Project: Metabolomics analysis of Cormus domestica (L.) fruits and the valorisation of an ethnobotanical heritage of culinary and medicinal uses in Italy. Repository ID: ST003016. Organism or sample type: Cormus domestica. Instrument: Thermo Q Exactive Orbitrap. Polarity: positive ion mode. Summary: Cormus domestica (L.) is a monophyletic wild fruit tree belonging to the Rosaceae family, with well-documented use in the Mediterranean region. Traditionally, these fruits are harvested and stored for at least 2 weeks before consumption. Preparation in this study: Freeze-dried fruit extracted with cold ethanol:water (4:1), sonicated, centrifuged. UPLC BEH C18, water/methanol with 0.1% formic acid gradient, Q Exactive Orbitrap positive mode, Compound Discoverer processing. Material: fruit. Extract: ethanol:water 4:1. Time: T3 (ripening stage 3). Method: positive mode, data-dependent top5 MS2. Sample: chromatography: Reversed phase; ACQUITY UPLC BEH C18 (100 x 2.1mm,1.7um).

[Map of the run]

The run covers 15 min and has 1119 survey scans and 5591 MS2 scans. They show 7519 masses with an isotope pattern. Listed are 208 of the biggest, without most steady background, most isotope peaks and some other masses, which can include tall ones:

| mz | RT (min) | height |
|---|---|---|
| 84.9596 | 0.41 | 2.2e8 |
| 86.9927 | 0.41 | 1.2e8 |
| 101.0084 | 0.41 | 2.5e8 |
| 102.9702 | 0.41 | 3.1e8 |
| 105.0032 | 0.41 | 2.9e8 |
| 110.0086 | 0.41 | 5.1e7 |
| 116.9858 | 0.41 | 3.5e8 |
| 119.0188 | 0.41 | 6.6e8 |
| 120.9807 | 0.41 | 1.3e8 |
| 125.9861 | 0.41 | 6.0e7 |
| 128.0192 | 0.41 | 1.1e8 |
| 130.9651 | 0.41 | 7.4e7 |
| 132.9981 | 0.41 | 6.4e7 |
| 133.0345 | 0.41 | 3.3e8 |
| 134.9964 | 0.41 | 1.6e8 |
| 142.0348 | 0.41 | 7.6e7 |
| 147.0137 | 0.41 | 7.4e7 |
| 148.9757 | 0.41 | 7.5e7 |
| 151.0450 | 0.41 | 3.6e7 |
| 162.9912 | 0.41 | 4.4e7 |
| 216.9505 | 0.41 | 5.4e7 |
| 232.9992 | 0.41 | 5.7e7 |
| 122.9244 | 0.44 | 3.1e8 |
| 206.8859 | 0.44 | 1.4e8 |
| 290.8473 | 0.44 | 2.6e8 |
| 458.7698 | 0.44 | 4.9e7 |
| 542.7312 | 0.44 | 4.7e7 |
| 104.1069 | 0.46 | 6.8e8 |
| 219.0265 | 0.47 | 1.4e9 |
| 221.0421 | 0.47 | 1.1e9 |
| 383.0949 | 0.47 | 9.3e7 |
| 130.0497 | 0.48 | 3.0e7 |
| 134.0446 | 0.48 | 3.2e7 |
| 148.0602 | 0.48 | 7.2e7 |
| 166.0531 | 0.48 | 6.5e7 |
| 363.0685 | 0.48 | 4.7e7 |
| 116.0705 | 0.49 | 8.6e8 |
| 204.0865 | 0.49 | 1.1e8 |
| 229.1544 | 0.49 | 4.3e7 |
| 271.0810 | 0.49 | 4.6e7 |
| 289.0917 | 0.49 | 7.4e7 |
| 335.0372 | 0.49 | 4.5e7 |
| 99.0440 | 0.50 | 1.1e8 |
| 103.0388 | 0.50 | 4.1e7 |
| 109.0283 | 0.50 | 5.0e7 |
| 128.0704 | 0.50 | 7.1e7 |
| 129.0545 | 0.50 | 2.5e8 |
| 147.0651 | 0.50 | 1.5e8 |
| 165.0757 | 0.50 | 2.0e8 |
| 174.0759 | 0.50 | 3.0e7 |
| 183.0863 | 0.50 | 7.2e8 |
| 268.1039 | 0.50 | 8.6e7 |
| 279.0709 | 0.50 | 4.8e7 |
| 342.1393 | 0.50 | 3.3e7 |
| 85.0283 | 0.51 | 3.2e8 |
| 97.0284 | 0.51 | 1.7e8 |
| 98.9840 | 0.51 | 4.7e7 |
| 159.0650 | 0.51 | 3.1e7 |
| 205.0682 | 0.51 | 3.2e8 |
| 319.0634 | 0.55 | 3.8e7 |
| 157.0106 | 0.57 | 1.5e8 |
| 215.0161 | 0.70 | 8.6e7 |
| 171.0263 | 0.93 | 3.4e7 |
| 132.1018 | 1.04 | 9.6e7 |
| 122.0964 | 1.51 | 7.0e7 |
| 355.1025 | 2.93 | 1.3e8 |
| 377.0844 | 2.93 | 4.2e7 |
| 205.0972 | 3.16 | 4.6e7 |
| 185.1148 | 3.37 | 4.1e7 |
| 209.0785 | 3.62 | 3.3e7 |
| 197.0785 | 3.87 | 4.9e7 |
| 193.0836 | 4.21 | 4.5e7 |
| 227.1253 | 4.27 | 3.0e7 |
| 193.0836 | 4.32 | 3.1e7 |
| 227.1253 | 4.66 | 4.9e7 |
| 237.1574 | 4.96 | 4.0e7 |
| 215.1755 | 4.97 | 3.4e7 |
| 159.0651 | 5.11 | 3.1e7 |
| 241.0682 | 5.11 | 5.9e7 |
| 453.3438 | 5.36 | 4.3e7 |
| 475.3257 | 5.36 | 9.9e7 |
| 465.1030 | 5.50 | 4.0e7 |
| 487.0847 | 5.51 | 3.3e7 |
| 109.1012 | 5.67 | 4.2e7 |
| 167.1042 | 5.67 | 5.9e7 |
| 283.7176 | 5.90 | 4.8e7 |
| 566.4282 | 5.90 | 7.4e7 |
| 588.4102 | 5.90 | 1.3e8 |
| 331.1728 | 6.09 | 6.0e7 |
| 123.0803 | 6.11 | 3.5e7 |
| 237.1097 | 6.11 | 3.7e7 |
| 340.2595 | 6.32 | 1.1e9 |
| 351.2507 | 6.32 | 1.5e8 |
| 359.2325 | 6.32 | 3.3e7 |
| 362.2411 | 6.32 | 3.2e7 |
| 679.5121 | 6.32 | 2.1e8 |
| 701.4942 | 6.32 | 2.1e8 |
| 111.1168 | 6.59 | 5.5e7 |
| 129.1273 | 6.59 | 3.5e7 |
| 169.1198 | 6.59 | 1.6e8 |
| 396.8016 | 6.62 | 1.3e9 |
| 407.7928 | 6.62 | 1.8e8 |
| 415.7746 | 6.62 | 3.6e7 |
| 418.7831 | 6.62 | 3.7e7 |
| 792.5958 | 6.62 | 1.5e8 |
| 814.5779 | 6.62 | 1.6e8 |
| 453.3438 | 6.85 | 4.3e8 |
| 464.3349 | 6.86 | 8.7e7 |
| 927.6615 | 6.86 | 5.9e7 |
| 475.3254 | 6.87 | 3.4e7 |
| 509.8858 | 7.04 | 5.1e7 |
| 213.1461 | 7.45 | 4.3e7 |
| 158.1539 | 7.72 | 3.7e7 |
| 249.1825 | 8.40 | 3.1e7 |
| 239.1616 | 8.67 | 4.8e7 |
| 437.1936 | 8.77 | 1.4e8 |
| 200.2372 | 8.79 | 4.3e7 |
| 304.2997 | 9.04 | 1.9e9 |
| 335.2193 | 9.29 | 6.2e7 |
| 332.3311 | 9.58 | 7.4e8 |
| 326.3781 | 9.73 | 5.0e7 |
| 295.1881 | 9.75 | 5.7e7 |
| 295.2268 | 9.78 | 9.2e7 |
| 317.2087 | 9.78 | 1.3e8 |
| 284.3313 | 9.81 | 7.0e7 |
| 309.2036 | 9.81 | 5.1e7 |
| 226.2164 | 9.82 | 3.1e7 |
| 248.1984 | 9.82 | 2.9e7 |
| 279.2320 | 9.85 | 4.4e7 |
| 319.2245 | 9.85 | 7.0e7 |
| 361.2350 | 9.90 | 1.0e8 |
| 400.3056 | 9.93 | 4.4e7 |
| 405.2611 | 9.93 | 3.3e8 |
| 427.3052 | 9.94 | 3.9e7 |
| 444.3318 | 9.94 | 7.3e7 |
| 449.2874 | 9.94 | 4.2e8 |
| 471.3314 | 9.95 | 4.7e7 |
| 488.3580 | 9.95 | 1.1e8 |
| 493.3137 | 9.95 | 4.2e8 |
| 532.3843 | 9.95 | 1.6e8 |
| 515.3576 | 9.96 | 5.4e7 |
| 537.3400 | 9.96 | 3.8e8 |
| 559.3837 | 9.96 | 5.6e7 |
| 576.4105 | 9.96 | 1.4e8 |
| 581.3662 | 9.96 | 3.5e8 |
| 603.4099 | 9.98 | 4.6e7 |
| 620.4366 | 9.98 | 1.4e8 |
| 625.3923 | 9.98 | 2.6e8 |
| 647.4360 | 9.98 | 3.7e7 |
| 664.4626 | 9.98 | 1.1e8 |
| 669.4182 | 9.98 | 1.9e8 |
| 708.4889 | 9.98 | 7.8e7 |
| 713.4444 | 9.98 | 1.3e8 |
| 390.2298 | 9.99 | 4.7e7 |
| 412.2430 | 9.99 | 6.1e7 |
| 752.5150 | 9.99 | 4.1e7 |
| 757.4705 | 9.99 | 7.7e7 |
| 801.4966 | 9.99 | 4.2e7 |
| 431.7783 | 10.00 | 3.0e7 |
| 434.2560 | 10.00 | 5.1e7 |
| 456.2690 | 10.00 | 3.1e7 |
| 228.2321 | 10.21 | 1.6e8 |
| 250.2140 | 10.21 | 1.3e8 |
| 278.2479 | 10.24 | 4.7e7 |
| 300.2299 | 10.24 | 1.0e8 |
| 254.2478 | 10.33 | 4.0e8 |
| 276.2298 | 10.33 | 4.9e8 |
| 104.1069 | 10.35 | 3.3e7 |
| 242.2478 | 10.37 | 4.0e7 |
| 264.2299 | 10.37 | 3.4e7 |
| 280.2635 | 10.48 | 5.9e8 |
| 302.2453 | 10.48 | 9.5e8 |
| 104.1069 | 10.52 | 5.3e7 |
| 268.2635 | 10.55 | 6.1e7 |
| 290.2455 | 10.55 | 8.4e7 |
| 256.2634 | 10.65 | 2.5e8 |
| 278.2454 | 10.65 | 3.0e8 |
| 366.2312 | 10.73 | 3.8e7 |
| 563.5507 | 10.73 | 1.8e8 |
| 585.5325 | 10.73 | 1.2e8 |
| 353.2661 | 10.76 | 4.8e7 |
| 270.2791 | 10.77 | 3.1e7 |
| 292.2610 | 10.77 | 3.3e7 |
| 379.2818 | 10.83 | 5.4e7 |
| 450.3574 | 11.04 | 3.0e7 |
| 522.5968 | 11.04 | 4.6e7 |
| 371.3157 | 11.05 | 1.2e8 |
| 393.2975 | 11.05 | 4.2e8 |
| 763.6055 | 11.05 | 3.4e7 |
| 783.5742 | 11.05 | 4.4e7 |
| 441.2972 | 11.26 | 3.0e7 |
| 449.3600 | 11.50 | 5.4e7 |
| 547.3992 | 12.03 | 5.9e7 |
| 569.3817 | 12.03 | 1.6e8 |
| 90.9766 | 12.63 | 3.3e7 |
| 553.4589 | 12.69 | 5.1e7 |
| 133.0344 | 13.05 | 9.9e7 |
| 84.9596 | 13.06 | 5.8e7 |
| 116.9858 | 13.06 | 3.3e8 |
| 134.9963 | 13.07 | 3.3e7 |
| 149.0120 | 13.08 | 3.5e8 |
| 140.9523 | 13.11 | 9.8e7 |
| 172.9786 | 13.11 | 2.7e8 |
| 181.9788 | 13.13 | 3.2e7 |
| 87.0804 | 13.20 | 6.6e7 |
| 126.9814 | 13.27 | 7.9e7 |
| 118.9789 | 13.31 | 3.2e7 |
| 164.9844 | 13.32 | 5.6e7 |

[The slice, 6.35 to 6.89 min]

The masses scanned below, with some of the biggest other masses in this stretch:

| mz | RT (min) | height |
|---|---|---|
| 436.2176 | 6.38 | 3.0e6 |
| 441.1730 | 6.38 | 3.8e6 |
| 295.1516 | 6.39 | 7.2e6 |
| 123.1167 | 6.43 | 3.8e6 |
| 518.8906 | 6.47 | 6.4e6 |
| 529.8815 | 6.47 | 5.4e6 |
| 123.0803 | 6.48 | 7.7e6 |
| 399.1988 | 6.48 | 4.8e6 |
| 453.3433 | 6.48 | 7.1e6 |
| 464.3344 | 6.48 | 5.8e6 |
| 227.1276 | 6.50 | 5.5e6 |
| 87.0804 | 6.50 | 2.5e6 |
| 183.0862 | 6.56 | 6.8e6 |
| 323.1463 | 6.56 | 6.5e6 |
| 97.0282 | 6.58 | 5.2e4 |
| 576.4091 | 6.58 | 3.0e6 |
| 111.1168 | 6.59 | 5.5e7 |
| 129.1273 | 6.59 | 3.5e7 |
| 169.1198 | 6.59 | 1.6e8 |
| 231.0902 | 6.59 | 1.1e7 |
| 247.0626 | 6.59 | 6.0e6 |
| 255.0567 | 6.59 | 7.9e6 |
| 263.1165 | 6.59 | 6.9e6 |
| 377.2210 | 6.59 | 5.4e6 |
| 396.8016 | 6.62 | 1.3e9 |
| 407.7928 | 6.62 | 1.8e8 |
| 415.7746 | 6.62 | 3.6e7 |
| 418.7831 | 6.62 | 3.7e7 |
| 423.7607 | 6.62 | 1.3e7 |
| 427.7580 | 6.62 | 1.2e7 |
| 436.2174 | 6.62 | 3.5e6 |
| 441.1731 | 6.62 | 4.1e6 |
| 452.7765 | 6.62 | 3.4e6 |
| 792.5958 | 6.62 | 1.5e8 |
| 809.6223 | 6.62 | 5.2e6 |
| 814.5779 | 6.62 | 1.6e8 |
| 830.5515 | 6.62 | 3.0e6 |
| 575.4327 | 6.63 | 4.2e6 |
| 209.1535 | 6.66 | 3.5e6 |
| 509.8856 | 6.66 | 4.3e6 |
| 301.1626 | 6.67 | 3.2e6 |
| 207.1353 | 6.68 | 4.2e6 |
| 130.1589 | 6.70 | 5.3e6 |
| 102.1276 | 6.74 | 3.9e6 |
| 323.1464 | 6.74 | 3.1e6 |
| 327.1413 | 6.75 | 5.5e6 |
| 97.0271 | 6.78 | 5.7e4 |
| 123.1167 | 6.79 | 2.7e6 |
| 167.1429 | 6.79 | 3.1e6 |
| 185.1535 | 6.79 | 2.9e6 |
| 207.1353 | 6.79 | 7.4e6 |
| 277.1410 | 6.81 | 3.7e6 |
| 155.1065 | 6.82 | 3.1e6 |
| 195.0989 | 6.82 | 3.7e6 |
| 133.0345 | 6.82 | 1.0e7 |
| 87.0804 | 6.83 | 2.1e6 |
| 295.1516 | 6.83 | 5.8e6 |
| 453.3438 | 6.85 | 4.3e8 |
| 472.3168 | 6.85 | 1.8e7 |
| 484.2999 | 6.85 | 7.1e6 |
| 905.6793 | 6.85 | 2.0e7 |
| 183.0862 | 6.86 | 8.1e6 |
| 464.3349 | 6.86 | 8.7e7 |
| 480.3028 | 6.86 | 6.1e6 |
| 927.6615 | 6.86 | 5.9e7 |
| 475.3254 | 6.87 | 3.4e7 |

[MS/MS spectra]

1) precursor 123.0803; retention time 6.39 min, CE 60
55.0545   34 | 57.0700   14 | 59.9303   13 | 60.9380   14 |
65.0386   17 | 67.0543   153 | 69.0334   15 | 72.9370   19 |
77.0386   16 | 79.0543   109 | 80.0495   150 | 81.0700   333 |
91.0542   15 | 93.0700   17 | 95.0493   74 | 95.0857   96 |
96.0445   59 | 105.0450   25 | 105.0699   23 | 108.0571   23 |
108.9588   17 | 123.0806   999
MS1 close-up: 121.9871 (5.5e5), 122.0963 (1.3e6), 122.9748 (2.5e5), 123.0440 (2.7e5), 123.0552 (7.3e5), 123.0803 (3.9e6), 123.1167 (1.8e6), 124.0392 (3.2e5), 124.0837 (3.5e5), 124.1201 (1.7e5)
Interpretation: Likely formula C8H10O ([M+H]+, ion C8H11O+). Estimated probability 0.94.
Peaks: 55.0545 = C4H7+ (loss of C4H4O) | 57.0700 = C4H9+ (loss of C4H2O) | 65.0386 = C5H5+ (loss of C3H6O) | 67.0543 = C5H7+ (loss of C3H4O) | 69.0334 = C4H5O+ (loss of C4H6) | 77.0386 = C6H5+ (loss of C2H6O) | 79.0543 = C6H7+ (loss of C2H4O) | 81.0700 = C6H9+ (loss of C2H2O) | 91.0542 = C7H7+ (loss of CH4O) | 93.0700 = C7H9+ (loss of CH2O) | 95.0493 = C6H7O+ (loss of C2H4) | 95.0857 = C7H11+ (loss of CO) | 105.0699 = C8H9+ (loss of H2O) | 123.0806 = C8H11O+ precursor
Ranked candidates for C8H10O [M+H]+: 4-Ethylphenol, CCc1ccc(O)cc1 (0.07) | 1-Phenylethanol, CC(O)c1ccccc1 (0.07) | 2-Ethylphenol, CCc1ccccc1O (0.04) | 2-Methylbenzyl alcohol, Cc1ccccc1CO (0.03) | other (0.79)

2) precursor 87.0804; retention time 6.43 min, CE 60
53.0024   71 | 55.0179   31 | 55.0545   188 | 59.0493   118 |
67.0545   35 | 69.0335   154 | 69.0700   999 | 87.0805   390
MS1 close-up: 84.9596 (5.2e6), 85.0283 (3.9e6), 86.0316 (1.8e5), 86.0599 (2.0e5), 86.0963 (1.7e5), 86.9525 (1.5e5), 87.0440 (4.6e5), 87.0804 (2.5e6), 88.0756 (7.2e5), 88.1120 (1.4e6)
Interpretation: Likely formula C5H10O ([M+H]+, ion C5H11O+). Estimated probability 0.97.
Peaks: 55.0545 = C4H7+ (loss of CH4O) | 59.0493 = C3H7O+ (loss of C2H4) | 69.0700 = C5H9+ (loss of H2O) | 87.0805 = C5H11O+ precursor
Ranked candidates for C5H10O [M+H]+: Cyclopentanol, OC1CCCC1 (0.25) | 2-Methyltetrahydrofuran, CC1CCCO1 (0.05) | Isoprenol, C=C(C)CCO (0.04) | Tetrahydropyran, C1CCOCC1 (0.03) | other (0.63)

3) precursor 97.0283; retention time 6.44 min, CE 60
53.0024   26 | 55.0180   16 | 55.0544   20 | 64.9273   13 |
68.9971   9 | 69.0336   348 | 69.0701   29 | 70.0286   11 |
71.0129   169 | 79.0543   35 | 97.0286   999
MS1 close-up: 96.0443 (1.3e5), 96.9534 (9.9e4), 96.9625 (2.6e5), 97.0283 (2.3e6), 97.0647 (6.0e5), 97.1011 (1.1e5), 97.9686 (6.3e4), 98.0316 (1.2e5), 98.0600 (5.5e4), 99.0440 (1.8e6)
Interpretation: Composition C5H5O2+; not identified further. Estimated probability 1.00.
Peaks: 53.0024 = C3HO+ (loss of C2H4O) | 55.0180 = C3H3O+ (loss of C2H2O) | 69.0336 = C4H5O+ (loss of CO) | 71.0129 = C3H3O2+ (loss of C2H2) | 97.0286 = C5H5O2+ precursor

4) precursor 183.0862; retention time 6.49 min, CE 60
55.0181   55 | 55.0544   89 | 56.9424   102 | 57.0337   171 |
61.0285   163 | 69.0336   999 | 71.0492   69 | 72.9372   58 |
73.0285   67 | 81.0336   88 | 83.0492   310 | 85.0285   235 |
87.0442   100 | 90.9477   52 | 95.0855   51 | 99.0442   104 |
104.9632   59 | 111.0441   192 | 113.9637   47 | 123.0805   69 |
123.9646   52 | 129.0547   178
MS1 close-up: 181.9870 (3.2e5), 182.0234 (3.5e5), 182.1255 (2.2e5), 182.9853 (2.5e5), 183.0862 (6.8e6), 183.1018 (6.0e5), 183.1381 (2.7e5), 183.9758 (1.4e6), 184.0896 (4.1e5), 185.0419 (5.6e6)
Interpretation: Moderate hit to Mannitol, OCC(O)C(O)C(O)C(O)CO; C6H14O6 as [M+H]+. The formula is firmer than the structure. No standard was run, so an isomer is possible.
Peaks: 55.0181 = C3H3O+ | 55.0544 = C4H7+ | 57.0337 = C3H5O+ | 61.0285 = C2H5O2+ | 69.0336 = C4H5O+ | 71.0492 = C4H7O+ | 73.0285 = C3H5O2+ | 81.0336 = C5H5O+ | 83.0492 = C5H7O+ | 85.0285 = C4H5O2+ | 87.0442 = C4H7O2+ | 99.0442 = C5H7O2+ | 111.0441 = C6H7O2+ | 129.0547 = C6H9O3+ (loss of 3 H2O)

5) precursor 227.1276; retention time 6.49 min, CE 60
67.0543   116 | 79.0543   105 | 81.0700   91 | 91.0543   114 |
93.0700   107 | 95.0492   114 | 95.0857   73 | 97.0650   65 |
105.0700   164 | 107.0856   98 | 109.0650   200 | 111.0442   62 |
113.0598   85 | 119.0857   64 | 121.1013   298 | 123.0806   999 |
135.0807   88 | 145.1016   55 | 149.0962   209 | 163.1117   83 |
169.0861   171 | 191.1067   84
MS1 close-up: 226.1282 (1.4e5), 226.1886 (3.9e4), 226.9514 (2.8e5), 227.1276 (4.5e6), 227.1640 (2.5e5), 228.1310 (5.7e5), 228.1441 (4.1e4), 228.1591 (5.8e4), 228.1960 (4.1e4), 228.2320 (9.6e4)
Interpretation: Likely formula C12H18O4 ([M+H]+, ion C12H19O4+). Estimated probability 0.83.
Peaks: 67.0543 = C5H7+ | 79.0543 = C6H7+ | 81.0700 = C6H9+ | 91.0543 = C7H7+ | 93.0700 = C7H9+ | 95.0492 = C6H7O+ | 95.0857 = C7H11+ | 97.0650 = C6H9O+ | 105.0700 = C8H9+ | 107.0856 = C8H11+ | 109.0650 = C7H9O+ | 111.0442 = C6H7O2+ | 113.0598 = C6H9O2+ | 119.0857 = C9H11+ | 121.1013 = C9H13+ | 123.0806 = C8H11O+ | 135.0807 = C9H11O+ (loss of C3H8O3) | 145.1016 = C11H13+ | 149.0962 = C10H13O+ (loss of C2H6O3) | 163.1117 = C11H15O+ (loss of CH2O2 + H2O) | 169.0861 = C9H13O3+ (loss of C3H6O) | 191.1067 = C12H15O2+ (loss of 2 H2O)

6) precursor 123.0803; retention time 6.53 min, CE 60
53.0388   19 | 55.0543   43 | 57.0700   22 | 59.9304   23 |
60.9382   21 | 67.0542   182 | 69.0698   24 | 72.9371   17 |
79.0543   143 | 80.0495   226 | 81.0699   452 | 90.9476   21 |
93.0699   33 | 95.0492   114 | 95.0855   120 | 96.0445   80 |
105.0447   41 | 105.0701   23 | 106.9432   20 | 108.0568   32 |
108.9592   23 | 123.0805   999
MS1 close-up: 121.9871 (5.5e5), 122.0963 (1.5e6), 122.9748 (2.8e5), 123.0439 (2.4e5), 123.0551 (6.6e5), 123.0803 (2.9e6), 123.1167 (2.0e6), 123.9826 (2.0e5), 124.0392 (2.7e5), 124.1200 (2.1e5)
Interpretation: Likely formula C8H10O ([M+H]+, ion C8H11O+). Estimated probability 0.94.
Peaks: 53.0388 = C4H5+ (loss of C4H6O) | 55.0543 = C4H7+ (loss of C4H4O) | 57.0700 = C4H9+ (loss of C4H2O) | 67.0542 = C5H7+ (loss of C3H4O) | 69.0698 = C5H9+ (loss of C3H2O) | 79.0543 = C6H7+ (loss of C2H4O) | 81.0699 = C6H9+ (loss of C2H2O) | 93.0699 = C7H9+ (loss of CH2O) | 95.0492 = C6H7O+ (loss of C2H4) | 95.0855 = C7H11+ (loss of CO) | 105.0701 = C8H9+ (loss of H2O) | 123.0805 = C8H11O+ precursor
Ranked candidates for C8H10O [M+H]+: 4-Ethylphenol, CCc1ccc(O)cc1 (0.07) | 1-Phenylethanol, CC(O)c1ccccc1 (0.07) | 2-Ethylphenol, CCc1ccccc1O (0.04) | 2-Methylbenzyl alcohol, Cc1ccccc1CO (0.03) | other (0.79)

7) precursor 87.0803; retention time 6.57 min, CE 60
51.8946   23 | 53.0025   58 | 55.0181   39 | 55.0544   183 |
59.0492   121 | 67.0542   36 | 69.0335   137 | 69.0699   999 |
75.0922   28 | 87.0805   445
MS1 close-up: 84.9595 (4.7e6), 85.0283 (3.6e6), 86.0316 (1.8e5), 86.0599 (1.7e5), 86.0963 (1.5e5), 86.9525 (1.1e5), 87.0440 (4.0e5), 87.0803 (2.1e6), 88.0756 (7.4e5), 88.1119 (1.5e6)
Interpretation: Likely formula C5H10O ([M+H]+, ion C5H11O+). Estimated probability 0.97.
Peaks: 55.0544 = C4H7+ (loss of CH4O) | 59.0492 = C3H7O+ (loss of C2H4) | 69.0699 = C5H9+ (loss of H2O) | 87.0805 = C5H11O+ precursor
Ranked candidates for C5H10O [M+H]+: Cyclopentanol, OC1CCCC1 (0.25) | 2-Methyltetrahydrofuran, CC1CCCO1 (0.05) | Isoprenol, C=C(C)CCO (0.04) | Tetrahydropyran, C1CCOCC1 (0.03) | other (0.63)

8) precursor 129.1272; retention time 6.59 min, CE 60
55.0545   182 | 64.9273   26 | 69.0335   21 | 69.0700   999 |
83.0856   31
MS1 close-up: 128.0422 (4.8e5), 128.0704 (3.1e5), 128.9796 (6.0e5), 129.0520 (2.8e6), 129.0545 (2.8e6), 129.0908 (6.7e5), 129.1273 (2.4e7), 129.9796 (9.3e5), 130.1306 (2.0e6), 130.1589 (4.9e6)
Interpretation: Likely formula C8H16O ([M+H]+, ion C8H17O+). Estimated probability 0.88.
Peaks: 55.0545 = C4H7+ (loss of C4H10O) | 69.0700 = C5H9+ (loss of C3H8O)

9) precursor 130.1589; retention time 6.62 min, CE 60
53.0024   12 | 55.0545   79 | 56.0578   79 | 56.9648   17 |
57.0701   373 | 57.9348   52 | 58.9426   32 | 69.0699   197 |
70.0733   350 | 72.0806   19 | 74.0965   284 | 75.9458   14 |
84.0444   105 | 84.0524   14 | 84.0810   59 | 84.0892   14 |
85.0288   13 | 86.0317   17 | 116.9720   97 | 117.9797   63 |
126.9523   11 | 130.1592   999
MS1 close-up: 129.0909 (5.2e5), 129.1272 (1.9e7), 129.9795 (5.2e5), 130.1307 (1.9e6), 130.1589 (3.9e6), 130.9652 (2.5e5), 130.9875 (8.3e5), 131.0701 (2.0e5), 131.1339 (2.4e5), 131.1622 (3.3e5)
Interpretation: Composition C8H20N+; not identified further. Estimated probability 0.99. Likely class: Organonitrogen compounds.
Peaks: 55.0545 = C4H7+ | 57.0701 = C4H9+ (loss of C4H11N) | 69.0699 = C5H9+ | 74.0965 = C4H12N+ (loss of C4H8) | 130.1592 = C8H20N+ precursor

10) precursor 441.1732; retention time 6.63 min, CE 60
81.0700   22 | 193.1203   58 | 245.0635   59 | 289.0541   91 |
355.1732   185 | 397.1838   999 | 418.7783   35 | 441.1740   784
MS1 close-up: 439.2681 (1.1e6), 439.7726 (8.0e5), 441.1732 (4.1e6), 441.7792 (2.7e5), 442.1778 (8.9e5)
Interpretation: Likely formula C19H30O10 ([M+Na]+, ion C19H30NaO10+). Estimated probability 0.98.
Peaks: 193.1203 = C10H18NaO2+ | 245.0635 = C8H14NaO7+ | 289.0541 = C9H14NaO9+ | 355.1732 = C16H28NaO7+ (loss of C3H2O3) | 397.1838 = C18H30NaO8+ (loss of CO2) | 441.1740 = C19H30NaO10+ precursor

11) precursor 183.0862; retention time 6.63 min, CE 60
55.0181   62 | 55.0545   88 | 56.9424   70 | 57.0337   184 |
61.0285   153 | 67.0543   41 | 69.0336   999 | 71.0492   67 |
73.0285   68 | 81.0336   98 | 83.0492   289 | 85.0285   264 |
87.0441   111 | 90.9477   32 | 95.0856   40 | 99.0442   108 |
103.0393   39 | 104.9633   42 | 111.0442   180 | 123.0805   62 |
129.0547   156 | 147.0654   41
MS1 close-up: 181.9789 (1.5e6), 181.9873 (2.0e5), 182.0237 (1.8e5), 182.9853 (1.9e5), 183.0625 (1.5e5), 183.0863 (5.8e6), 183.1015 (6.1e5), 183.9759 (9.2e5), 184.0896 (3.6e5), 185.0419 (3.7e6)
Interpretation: Tentative: Mannitol (C6H14O6, [M+H]+), OCC(O)C(O)C(O)C(O)CO, or a close isomer.
Peaks: 55.0181 = C3H3O+ | 55.0545 = C4H7+ | 57.0337 = C3H5O+ | 61.0285 = C2H5O2+ | 67.0543 = C5H7+ | 69.0336 = C4H5O+ | 71.0492 = C4H7O+ | 73.0285 = C3H5O2+ | 81.0336 = C5H5O+ | 83.0492 = C5H7O+ | 85.0285 = C4H5O2+ | 87.0441 = C4H7O2+ | 99.0442 = C5H7O2+ | 103.0393 = C4H7O3+ | 111.0442 = C6H7O2+ | 129.0547 = C6H9O3+ (loss of 3 H2O) | 147.0654 = C6H11O4+ (loss of 2 H2O)

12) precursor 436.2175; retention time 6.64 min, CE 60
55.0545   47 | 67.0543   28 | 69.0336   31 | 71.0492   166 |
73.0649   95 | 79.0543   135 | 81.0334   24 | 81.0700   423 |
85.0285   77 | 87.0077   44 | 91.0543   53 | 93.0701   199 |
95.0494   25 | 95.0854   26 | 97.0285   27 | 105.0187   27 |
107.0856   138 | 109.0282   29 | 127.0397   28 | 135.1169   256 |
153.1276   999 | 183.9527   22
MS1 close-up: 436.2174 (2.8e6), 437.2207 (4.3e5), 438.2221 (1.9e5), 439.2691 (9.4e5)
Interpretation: Appears at about the same time as scan 10, and together they fit one molecule, C19H30O10, as [M+Na]+ there and [M+NH4]+ here. The ion is then C19H34NO10+.
Peaks: 55.0545 = C4H7+ | 71.0492 = C4H7O+ | 73.0649 = C4H9O+ | 79.0543 = C6H7+ | 81.0700 = C6H9+ | 85.0285 = C4H5O2+ | 87.0077 = C3H3O3+ | 91.0543 = C7H7+ | 93.0701 = C7H9+ | 107.0856 = C8H11+ | 135.1169 = C10H15+ | 153.1276 = C10H17O+

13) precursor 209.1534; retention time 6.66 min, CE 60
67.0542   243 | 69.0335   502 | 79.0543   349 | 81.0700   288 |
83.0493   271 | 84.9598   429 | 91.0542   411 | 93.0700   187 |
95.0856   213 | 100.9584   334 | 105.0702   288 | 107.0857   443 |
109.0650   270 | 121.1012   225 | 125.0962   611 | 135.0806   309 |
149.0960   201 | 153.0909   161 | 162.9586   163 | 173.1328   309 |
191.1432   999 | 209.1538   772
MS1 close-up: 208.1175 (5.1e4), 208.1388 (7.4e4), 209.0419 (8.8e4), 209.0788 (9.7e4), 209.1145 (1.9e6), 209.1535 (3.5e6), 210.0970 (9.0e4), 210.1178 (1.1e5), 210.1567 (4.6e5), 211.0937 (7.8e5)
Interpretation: Likely formula C13H20O2 ([M+H]+, ion C13H21O2+). Estimated probability 0.74.
Peaks: 67.0542 = C5H7+ | 69.0335 = C4H5O+ | 79.0543 = C6H7+ | 81.0700 = C6H9+ | 83.0493 = C5H7O+ | 91.0542 = C7H7+ | 93.0700 = C7H9+ | 95.0856 = C7H11+ | 105.0702 = C8H9+ | 107.0857 = C8H11+ | 109.0650 = C7H9O+ | 121.1012 = C9H13+ (loss of C4H8O2) | 125.0962 = C8H13O+ (loss of C5H8O) | 135.0806 = C9H11O+ (loss of C4H10O) | 149.0960 = C10H13O+ (loss of C3H8O) | 153.0909 = C9H13O2+ (loss of C4H8) | 173.1328 = C13H17+ (loss of 2 H2O) | 191.1432 = C13H19O+ (loss of H2O) | 209.1538 = C13H21O2+ precursor

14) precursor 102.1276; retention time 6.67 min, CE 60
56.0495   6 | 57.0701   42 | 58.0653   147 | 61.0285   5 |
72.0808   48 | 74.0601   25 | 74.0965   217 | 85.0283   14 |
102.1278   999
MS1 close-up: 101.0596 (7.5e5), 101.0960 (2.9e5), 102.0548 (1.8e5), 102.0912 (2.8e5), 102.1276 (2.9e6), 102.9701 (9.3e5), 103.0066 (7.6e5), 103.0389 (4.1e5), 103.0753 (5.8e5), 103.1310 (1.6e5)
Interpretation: Composition C6H16N+; not identified further. Estimated probability 1.00. Likely class: Organonitrogen compounds.
Peaks: 57.0701 = C4H9+ (loss of C2H7N) | 58.0653 = C3H8N+ (loss of C3H8) | 72.0808 = C4H10N+ (loss of C2H6) | 74.0965 = C4H12N+ (loss of C2H4) | 102.1278 = C6H16N+ precursor

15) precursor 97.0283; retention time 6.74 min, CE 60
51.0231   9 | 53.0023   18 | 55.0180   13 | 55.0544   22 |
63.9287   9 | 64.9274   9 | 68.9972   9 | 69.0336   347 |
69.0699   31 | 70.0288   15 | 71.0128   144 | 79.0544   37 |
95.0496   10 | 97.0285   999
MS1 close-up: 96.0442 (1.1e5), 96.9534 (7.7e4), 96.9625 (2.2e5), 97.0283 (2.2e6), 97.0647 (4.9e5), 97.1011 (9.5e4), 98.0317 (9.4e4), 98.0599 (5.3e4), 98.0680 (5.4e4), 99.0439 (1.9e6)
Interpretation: Likely formula C5H4O2 ([M+H]+, ion C5H5O2+). Estimated probability 0.87.
Peaks: 53.0023 = C3HO+ (loss of C2H4O) | 69.0336 = C4H5O+ (loss of CO) | 71.0128 = C3H3O2+ (loss of C2H2) | 97.0285 = C5H5O2+ precursor
Ranked candidates for C5H4O2 [M+H]+: 4-Pyrone, O=c1ccocc1 (0.12) | 2,5-dioxabicyclo[4.1.0]hepta-1(6),3-diene, C1=COC2=C(C2)O1 (0.05) | other (0.83)

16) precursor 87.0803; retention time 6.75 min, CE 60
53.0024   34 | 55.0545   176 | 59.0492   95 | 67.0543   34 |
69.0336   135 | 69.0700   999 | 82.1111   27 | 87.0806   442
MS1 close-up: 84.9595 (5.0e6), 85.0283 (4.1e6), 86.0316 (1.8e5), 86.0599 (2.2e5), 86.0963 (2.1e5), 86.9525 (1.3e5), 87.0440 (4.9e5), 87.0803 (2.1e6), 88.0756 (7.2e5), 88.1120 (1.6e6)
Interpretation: Likely formula C5H10O ([M+H]+, ion C5H11O+). Estimated probability 0.98.
Peaks: 55.0545 = C4H7+ (loss of CH4O) | 59.0492 = C3H7O+ (loss of C2H4) | 69.0700 = C5H9+ (loss of H2O) | 87.0806 = C5H11O+ precursor
Ranked candidates for C5H10O [M+H]+: Cyclopentanol, OC1CCCC1 (0.25) | 2-Methyltetrahydrofuran, CC1CCCO1 (0.05) | Isoprenol, C=C(C)CCO (0.04) | Tetrahydropyran, C1CCOCC1 (0.03) | other (0.63)

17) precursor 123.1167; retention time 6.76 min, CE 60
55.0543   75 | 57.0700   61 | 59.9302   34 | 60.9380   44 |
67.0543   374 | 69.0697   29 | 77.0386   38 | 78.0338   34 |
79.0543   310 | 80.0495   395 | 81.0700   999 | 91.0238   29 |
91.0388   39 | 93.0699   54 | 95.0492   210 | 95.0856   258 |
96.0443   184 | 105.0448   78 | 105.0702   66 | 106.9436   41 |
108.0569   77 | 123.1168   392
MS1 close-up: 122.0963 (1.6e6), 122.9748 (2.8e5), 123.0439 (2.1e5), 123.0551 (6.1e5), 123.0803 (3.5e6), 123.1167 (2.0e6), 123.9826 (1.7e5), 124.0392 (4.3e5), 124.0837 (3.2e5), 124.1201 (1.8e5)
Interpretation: Composition C9H15+; not identified further. Estimated probability 1.00.
Peaks: 55.0543 = C4H7+ (loss of C5H8) | 57.0700 = C4H9+ (loss of C5H6) | 67.0543 = C5H7+ (loss of C4H8) | 79.0543 = C6H7+ (loss of C3H8) | 81.0700 = C6H9+ (loss of C3H6) | 93.0699 = C7H9+ (loss of C2H6) | 95.0856 = C7H11+ (loss of C2H4) | 123.1168 = C9H15+ precursor

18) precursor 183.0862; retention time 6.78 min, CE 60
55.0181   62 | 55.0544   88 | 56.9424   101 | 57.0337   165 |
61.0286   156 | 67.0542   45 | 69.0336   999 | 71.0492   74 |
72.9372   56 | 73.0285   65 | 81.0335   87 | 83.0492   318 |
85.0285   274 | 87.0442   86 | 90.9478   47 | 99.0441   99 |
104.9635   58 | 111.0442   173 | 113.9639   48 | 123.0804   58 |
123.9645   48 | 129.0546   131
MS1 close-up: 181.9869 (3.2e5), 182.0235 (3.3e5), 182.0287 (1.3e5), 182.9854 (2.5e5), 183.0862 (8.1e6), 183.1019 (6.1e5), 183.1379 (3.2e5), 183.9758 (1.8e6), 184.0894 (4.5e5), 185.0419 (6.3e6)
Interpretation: C6H14O6, [M+H]+: Mannitol or an isomer (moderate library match). OCC(O)C(O)C(O)C(O)CO.
Peaks: 55.0181 = C3H3O+ | 55.0544 = C4H7+ | 57.0337 = C3H5O+ | 61.0286 = C2H5O2+ | 67.0542 = C5H7+ | 69.0336 = C4H5O+ | 71.0492 = C4H7O+ | 73.0285 = C3H5O2+ | 81.0335 = C5H5O+ | 83.0492 = C5H7O+ | 85.0285 = C4H5O2+ | 87.0442 = C4H7O2+ | 99.0441 = C5H7O2+ | 111.0442 = C6H7O2+ | 129.0546 = C6H9O3+ (loss of 3 H2O)

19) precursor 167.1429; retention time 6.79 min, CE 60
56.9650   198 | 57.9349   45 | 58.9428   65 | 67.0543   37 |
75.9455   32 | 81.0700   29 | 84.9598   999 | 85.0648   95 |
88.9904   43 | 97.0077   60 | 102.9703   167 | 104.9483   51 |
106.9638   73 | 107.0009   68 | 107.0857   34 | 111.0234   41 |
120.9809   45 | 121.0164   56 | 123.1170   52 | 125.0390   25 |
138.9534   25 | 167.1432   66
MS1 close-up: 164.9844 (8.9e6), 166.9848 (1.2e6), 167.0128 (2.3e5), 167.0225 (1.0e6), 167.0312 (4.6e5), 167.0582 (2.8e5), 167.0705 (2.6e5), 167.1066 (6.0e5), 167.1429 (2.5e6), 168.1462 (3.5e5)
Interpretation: Composition C11H19O+; not identified further. Another ion of the same compound would help confirm this. Much of the strong signal is not assigned to this ion. The spectrum may be mixed.

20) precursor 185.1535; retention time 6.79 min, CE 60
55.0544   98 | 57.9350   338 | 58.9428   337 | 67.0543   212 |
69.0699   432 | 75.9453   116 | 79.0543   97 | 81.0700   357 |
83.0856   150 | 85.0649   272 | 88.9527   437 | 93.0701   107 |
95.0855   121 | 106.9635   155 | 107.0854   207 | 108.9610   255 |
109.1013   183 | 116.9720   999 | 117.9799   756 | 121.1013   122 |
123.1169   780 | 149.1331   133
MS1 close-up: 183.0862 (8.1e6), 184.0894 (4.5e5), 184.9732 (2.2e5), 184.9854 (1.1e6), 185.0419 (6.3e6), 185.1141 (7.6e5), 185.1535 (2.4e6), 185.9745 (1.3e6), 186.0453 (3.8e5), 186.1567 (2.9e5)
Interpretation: Likely formula C11H20O2 ([M+H]+, ion C11H21O2+). The spectrum may be mixed.

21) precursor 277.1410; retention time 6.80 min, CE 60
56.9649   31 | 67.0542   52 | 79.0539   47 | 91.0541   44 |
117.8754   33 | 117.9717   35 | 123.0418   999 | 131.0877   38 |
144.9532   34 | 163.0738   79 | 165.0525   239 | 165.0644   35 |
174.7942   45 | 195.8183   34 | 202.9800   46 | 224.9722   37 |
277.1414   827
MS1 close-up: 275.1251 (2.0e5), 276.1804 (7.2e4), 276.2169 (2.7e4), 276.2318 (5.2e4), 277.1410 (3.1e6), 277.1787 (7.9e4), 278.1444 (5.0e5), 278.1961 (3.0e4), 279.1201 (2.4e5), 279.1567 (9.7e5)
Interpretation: Best ion formula, uncertain: C14H22NaO4+. Estimated probability 0.73.
Peaks: 67.0542 = C5H7+ | 79.0539 = C6H7+ | 91.0541 = C7H7+ | 123.0418 = C5H8NaO2+ | 163.0738 = C8H12NaO2+ | 165.0525 = C7H10NaO3+ | 277.1414 = C14H22NaO4+ precursor

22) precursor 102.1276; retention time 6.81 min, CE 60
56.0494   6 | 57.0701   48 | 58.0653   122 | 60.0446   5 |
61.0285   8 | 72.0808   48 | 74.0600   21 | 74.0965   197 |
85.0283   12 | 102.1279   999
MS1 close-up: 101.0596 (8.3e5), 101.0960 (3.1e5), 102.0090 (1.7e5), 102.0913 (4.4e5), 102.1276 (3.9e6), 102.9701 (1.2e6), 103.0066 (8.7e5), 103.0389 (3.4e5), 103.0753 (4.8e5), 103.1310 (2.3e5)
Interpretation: Tentatively Triethylamine, CCN(CC)CC (C6H15N, [M+H]+). Estimated probability 0.62.
Peaks: 57.0701 = C4H9+ (loss of C2H7N) | 58.0653 = C3H8N+ (loss of C3H8) | 72.0808 = C4H10N+ (loss of C2H6) | 74.0965 = C4H12N+ (loss of C2H4) | 102.1279 = C6H16N+ precursor
Ranked candidates for C6H15N [M+H]+: Triethylamine, CCN(CC)CC (0.62) | other (0.38)

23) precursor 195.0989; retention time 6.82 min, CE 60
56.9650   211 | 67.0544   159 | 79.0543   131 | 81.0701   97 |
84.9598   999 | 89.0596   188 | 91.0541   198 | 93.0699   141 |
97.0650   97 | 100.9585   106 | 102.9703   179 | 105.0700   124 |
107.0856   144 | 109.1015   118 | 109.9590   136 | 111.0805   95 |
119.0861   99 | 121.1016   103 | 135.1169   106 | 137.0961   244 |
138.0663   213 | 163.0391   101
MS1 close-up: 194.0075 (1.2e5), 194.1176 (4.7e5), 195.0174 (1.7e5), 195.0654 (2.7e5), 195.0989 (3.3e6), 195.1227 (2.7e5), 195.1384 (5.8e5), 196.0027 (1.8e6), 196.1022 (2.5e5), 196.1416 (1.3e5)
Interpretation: Best ion formula, uncertain: C9H16NaO3+. The call may need more than this one scan.

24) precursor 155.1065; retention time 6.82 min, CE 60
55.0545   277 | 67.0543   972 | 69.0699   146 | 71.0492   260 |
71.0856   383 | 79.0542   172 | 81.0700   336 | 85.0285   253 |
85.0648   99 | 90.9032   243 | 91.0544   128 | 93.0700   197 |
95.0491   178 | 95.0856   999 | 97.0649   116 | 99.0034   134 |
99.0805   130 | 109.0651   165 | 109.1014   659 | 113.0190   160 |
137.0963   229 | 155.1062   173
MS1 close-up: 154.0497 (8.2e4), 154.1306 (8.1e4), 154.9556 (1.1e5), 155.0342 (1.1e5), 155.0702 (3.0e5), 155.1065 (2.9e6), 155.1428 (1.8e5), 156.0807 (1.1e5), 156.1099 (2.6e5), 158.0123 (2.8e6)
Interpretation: Likely formula C9H14O2 ([M+H]+, ion C9H15O2+). Estimated probability 0.80.
Peaks: 55.0545 = C4H7+ | 67.0543 = C5H7+ (loss of C4H8O2) | 69.0699 = C5H9+ (loss of C4H6O2) | 71.0492 = C4H7O+ (loss of C5H8O) | 71.0856 = C5H11+ (loss of C4H4O2) | 79.0542 = C6H7+ (loss of C3H8O2) | 81.0700 = C6H9+ (loss of C3H6O2) | 85.0285 = C4H5O2+ (loss of C5H10) | 85.0648 = C5H9O+ (loss of C4H6O) | 91.0544 = C7H7+ | 93.0700 = C7H9+ (loss of C2H6O2) | 95.0491 = C6H7O+ (loss of C3H8O) | 95.0856 = C7H11+ (loss of C2H4O2) | 97.0649 = C6H9O+ (loss of C3H6O) | 99.0805 = C6H11O+ (loss of C3H4O) | 109.0651 = C7H9O+ (loss of C2H6O) | 109.1014 = C8H13+ (loss of CH2O2) | 137.0963 = C9H13O+ (loss of H2O) | 155.1062 = C9H15O2+ precursor
Ranked candidates for C9H14O2 [M+H]+: 5-pent-1-enyloxolan-2-one, CCCC=CC1CCC(=O)O1 (0.17) | other (0.83)

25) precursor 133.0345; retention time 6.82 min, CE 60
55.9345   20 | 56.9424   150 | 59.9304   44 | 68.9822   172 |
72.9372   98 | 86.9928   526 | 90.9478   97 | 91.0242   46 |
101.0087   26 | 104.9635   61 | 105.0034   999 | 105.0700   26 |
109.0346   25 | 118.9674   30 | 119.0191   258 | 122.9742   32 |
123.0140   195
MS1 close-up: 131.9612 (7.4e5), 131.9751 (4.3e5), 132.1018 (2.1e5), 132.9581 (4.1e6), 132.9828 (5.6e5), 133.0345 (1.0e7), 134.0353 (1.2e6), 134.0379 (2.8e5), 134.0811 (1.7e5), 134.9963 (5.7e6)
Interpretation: Probably not a sample metabolite as such: magnesium adduct ion, MgC3H9O4+. Estimated probability 0.97.

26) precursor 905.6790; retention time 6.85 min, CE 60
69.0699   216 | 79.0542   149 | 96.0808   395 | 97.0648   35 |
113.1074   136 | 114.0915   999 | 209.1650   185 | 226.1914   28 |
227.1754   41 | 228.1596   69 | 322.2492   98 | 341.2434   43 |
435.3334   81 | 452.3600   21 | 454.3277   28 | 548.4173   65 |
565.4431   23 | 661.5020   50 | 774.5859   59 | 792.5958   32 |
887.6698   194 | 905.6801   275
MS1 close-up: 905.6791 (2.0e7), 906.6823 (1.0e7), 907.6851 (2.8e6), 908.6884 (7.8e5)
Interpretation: Precursor loses H2O to 887.6698. Small ions: 114.0915 C6H12NO+, 113.1074 C6H13N2+, 96.0808 C6H10N+, 79.0542 C6H7+, 69.0699 C5H9+. Formula: undetermined. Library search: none.

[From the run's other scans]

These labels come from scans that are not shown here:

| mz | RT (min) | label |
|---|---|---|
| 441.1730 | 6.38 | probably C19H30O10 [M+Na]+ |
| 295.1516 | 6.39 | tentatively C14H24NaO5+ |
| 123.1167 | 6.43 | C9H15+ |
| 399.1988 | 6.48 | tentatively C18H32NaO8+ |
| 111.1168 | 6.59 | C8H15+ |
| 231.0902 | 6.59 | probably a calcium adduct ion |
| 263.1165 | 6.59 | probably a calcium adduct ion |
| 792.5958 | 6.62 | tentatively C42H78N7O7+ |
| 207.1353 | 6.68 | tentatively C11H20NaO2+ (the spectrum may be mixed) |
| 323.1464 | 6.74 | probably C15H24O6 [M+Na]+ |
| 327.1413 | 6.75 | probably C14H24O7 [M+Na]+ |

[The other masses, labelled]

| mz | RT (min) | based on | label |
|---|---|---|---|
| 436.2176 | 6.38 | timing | probably [M+NH4]+ of the molecule that gives 441.1730 (C19H30O10) |
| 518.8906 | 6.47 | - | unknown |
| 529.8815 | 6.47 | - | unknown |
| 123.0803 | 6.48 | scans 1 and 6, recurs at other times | probably C8H10O [M+H]+ (perhaps background, or a peak's tail) |
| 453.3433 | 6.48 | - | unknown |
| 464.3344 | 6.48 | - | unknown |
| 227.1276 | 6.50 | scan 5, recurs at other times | probably C12H18O4 [M+H]+ (perhaps background, or a peak's tail) |
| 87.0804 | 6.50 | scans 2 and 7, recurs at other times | probably C5H10O [M+H]+ (perhaps background, or a peak's tail) |
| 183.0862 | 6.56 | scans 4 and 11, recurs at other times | tentatively Mannitol or an isomer, C6H14O6 [M+H]+ (perhaps background, or a peak's tail) |
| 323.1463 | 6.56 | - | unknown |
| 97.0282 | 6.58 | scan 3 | C5H5O2+ |
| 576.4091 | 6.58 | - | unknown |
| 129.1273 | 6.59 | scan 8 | probably C8H16O [M+H]+ |
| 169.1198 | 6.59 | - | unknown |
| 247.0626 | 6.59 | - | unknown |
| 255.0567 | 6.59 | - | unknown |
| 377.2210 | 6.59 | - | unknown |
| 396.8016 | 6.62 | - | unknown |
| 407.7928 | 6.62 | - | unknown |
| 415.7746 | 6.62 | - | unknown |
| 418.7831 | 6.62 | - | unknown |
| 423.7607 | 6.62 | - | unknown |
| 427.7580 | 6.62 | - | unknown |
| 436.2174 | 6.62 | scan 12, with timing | probably [M+NH4]+ of the molecule that gives 441.1731 (C19H30O10) |
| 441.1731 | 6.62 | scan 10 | probably C19H30O10 [M+Na]+ |
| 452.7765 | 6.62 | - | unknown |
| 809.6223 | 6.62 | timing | probably [M+NH4]+ of the molecule that gives 792.5958 (tentatively C42H77N7O7) |
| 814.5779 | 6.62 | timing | probably [M+Na]+ of the molecule that gives 792.5958 (tentatively C42H77N7O7) |
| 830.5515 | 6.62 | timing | probably [M+K]+ of the molecule that gives 792.5958 (tentatively C42H77N7O7) |
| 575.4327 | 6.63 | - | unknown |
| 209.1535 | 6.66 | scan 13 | probably C13H20O2 [M+H]+ |
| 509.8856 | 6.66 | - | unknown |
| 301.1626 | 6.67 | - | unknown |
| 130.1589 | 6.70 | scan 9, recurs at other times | C8H20N+ (perhaps background, or a peak's tail) |
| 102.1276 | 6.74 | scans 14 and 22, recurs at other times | tentatively Triethylamine, C6H15N [M+H]+, usually a lab contaminant (perhaps background, or a peak's tail) |
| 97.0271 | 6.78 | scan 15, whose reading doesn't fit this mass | unknown |
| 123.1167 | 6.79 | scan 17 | C9H15+ |
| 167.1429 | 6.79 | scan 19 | probably C11H19O+ (the spectrum may be mixed) |
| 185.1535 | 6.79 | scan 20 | probably C11H20O2 [M+H]+ (the spectrum may be mixed) |
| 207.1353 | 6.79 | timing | probably [M+Na]+ of the molecule that gives 185.1535 (C11H20O2) |
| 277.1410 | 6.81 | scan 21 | tentatively C14H22NaO4+ |
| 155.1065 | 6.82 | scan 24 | probably C9H14O2 [M+H]+ |
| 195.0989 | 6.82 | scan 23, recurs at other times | tentatively C9H16NaO3+ (perhaps background, or a peak's tail) |
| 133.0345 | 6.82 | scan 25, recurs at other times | probably a magnesium adduct ion (perhaps background, or a peak's tail) |
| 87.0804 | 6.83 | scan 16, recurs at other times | probably C5H10O [M+H]+ (perhaps background, or a peak's tail) |
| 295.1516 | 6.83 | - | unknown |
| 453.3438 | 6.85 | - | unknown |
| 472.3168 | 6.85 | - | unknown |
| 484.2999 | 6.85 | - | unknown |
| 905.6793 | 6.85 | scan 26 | unknown |
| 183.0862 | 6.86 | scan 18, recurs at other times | tentatively Mannitol or an isomer, C6H14O6 [M+H]+ (perhaps background, or a peak's tail) |
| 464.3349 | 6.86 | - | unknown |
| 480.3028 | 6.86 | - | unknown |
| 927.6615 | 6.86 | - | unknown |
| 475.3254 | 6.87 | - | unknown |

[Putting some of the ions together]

- At 6.38 min, 2 masses probably come from one molecule, C19H30O10: 441.1730 [M+Na]+ and 436.2176 [M+NH4]+.
- At 6.62 min, 2 masses probably come from one molecule, C19H30O10: 441.1731 [M+Na]+ and 436.2174 [M+NH4]+.
- At 6.62 min, 4 masses probably come from one molecule, C42H77N7O7: 792.5958 [M+H]+, 814.5779 [M+Na]+, 809.6223 [M+NH4]+ and 830.5515 [M+K]+.
- At 6.79 min, 2 masses probably come from one molecule, C11H20O2: 185.1535 [M+H]+ and 207.1353 [M+Na]+.